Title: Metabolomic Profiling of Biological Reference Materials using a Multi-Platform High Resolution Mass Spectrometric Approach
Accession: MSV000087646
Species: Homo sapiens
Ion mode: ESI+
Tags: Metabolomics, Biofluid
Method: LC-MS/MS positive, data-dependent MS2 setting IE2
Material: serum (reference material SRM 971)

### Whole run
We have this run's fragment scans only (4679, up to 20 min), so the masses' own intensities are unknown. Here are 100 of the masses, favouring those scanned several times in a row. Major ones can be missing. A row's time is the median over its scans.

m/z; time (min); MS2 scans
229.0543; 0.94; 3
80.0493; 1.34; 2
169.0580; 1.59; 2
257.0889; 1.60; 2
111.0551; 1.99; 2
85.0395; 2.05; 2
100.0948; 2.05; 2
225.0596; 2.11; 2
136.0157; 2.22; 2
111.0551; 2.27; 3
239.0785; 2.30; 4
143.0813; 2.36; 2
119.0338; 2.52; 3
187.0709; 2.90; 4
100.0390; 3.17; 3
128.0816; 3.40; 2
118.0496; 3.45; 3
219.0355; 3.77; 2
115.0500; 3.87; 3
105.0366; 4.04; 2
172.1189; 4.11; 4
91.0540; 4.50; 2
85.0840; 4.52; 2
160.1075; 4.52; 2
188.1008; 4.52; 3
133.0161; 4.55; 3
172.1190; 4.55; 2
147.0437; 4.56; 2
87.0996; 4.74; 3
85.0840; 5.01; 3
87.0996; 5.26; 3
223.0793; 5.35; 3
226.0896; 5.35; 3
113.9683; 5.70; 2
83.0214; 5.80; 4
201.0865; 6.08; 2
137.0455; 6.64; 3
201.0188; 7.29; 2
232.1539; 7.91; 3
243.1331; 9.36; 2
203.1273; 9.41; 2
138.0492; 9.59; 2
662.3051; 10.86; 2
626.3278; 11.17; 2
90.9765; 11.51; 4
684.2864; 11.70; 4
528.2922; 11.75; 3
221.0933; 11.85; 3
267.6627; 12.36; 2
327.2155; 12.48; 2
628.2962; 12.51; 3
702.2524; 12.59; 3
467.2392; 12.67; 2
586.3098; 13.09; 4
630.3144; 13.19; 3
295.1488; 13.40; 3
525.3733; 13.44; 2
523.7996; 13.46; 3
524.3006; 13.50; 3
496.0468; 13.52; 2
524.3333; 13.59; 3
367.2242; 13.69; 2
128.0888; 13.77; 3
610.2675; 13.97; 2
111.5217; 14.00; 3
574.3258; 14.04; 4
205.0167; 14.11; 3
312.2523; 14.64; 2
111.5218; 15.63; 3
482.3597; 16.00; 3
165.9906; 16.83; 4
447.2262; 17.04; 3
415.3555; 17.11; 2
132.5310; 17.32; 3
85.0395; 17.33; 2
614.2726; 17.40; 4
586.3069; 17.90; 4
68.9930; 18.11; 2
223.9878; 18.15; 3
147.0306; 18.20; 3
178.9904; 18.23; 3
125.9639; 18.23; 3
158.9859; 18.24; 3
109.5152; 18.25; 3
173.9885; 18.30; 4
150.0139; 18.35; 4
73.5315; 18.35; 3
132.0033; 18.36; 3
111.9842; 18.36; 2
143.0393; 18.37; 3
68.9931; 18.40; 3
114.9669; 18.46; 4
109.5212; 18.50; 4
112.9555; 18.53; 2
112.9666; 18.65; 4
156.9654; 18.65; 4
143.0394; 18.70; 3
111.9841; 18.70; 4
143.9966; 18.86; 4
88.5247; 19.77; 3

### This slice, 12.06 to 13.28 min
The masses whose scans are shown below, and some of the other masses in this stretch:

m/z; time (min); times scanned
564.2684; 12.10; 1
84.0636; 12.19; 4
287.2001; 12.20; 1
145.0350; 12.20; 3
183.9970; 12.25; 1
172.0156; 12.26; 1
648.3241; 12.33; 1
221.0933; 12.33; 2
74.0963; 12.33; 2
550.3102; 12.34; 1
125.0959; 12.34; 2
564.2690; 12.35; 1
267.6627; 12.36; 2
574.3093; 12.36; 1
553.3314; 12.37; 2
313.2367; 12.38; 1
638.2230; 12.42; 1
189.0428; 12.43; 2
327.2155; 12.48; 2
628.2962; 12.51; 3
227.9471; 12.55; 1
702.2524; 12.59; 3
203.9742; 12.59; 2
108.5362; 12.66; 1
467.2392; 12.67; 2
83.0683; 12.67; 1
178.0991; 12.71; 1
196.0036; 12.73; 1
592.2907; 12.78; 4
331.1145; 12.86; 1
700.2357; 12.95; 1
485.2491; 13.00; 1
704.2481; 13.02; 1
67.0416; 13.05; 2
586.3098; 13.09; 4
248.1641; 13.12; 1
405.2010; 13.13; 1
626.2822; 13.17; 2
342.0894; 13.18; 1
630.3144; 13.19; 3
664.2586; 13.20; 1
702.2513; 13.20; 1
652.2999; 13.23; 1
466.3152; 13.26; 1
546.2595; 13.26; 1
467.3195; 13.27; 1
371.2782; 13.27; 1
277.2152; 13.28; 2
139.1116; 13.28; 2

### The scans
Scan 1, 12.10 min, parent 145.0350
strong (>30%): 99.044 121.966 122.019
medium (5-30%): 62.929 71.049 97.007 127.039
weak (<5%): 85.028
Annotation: Small ions: 99.044 C5H7O2+, 71.049 C4H7O+.

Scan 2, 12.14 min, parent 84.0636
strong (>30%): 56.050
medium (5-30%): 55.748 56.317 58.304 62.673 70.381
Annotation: Ion formula probably C4H7N2+. What was isolated is the M+1 isotope of that ion. Estimated probability 0.82.

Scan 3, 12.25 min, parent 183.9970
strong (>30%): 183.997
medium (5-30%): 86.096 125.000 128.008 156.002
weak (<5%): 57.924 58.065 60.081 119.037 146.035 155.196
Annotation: Neutral losses: CO to 156.002.

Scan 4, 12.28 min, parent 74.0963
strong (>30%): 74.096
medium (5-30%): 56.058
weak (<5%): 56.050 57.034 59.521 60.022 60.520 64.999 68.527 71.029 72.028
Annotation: Ion formula probably C4H12N+.

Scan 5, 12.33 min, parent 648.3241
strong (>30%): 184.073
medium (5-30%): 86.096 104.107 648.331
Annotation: Tentative formulas, best first: C34H47N3NaO8+, score 0.32. Small ions: 104.107 C5H14NO+, 86.096 C5H12N+. Often a marker: 104.107 (choline); isomers are possible.

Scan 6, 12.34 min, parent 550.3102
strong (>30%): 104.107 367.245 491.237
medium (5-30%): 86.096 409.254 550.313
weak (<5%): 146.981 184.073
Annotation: A weak lead: LPC 16:0;O2, C24H50NO9P, [M+Na]+. Estimated probability 0.86.
Annotated peaks:
  86.096 C5H12N+
  104.107 C5H14NO+
  146.981 C2H5NaO4P+
  367.245 C19H36NaO5+
  491.237 C21H41NaO9P+
  550.313 precursor

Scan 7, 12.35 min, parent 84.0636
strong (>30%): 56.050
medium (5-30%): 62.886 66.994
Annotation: Likely formula C4H6N2 ([M+H]+, ion C4H7N2+). What was isolated is the M+1 isotope of that ion. Estimated probability 0.74.

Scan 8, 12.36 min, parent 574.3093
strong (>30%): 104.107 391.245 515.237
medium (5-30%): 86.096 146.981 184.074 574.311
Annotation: A weak lead: LPC 18:2;O2, C26H50NO9P, [M+Na]+. Estimated probability 0.78.
Annotated peaks:
  86.096 C5H12N+
  104.107 C5H14NO+
  146.981 C2H5NaO4P+
  391.245 C21H36NaO5+
  515.237 C23H41NaO9P+
  574.311 precursor

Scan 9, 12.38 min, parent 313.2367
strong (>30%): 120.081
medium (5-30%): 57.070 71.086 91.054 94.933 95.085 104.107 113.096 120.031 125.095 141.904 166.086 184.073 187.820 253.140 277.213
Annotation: Small ions: 120.081 C8H10N+, 113.096 C7H13O+, 104.107 C5H14NO+, 95.085 C7H11+, 91.054 C7H7+, 71.086 C5H11+, 57.070 C4H9+. Often a marker: 120.081 (phenylalanine immonium), 104.107 (choline); isomers are possible.

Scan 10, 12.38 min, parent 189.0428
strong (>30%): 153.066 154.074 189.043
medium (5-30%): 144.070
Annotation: Likely formula C7H9ClN2O2 ([M+H]+, ion C7H10ClN2O2+). Estimated probability 0.77.
Annotated peaks:
  153.066 C7H9N2O2+
  154.074 C7H10N2O2+•
  189.043 precursor

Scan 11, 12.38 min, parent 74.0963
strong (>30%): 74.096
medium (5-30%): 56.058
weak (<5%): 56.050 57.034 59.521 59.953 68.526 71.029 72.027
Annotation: Ion formula probably C4H12N+.

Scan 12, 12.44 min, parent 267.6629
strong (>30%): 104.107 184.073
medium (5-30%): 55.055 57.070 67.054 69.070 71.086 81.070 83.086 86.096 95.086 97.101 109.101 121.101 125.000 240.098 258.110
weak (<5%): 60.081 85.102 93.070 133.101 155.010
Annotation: Small ions: 67.054 C5H7+, 57.070 C4H9+, 55.055 C4H7+.

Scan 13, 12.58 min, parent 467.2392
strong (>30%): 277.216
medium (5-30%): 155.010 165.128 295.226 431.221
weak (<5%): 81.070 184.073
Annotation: Ion formula probably C26H36NaO6+. Another ion of the same compound would help confirm this. Estimated probability 0.52.
Annotated peaks:
  81.070 C6H9+
  165.128 C11H17O+
  277.216 C18H29O2+
  295.226 C18H31O3+

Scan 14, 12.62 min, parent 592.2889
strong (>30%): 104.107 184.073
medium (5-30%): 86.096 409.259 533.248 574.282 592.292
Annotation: Tentative formulas, best first: C29H47NNaO8S+, score 0.19. Small ions: 104.107 C5H14NO+, 86.096 C5H12N+. Often a marker: 104.107 (choline); isomers are possible.

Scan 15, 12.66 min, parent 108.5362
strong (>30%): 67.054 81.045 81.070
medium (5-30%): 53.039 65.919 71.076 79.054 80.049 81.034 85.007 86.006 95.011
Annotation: Not annotated.

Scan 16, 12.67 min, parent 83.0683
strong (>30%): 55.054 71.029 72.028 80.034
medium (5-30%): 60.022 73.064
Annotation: Not annotated.

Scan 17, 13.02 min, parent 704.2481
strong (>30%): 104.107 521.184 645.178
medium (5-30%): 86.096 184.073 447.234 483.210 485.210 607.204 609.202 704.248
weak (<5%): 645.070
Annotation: Tentative formulas, best first: C25H48NNaO18P+, score 0.18. Small ions: 104.107 C5H14NO+, 86.096 C5H12N+. Often a marker: 104.107 (choline); isomers are possible.

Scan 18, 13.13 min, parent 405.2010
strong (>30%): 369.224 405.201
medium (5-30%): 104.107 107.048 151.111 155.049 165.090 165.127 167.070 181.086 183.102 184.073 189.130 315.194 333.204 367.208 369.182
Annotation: Neutral losses: HCl to 369.224. Small ions: 165.127 C11H17O+, 151.111 C10H15O+, 104.107 C5H14NO+.

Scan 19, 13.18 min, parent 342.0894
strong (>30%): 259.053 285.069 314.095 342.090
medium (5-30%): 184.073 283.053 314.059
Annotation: Tentative formulas, best first: C11H17N3NaO8+, score 0.12. Neutral losses: CO to 314.095.

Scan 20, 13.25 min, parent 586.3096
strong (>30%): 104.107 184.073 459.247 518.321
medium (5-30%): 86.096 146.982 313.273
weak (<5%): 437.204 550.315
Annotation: Tentative formulas, best first: C27H50NNaO9P+, score 0.35. Small ions: 104.107 C5H14NO+, 86.096 C5H12N+. Often a marker: 104.107 (choline); isomers are possible.

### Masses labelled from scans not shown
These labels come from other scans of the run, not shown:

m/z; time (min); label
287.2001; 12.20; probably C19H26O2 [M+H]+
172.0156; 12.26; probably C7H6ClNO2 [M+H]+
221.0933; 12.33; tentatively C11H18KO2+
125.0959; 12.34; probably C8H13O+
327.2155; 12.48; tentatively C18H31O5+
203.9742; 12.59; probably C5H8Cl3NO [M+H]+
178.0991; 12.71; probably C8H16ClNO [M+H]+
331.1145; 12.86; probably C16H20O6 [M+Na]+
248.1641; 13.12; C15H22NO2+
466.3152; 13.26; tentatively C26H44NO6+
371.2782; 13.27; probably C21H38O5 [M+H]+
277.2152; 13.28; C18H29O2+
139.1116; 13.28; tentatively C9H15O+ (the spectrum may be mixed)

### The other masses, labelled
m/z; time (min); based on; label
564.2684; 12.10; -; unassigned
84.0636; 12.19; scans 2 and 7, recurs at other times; perhaps an isotope peak of C4H7N2+ (perhaps background, or a peak's tail)
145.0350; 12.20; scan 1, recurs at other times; unassigned (perhaps background, or a peak's tail)
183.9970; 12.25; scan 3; unassigned
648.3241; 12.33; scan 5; unassigned
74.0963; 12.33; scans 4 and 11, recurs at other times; tentatively C4H12N+ (perhaps background, or a peak's tail)
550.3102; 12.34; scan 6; tentatively LPC 16:0;O2, C24H50NO9P [M+Na]+
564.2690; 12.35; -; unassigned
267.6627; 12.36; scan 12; unassigned
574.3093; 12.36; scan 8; tentatively LPC 18:2;O2, C26H50NO9P [M+Na]+
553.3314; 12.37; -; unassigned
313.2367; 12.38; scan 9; unassigned
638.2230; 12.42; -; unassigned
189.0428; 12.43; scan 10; probably C7H9ClN2O2 [M+H]+
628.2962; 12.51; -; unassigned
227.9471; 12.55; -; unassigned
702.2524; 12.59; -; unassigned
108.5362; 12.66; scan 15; unassigned
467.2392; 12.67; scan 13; tentatively C26H36NaO6+
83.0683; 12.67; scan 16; unassigned
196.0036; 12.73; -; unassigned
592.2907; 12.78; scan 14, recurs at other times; unassigned (perhaps background, or a peak's tail)
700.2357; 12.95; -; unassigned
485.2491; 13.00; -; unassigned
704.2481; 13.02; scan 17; unassigned
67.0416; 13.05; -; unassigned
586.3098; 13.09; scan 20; unassigned
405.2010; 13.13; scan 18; unassigned
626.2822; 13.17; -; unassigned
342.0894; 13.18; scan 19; unassigned
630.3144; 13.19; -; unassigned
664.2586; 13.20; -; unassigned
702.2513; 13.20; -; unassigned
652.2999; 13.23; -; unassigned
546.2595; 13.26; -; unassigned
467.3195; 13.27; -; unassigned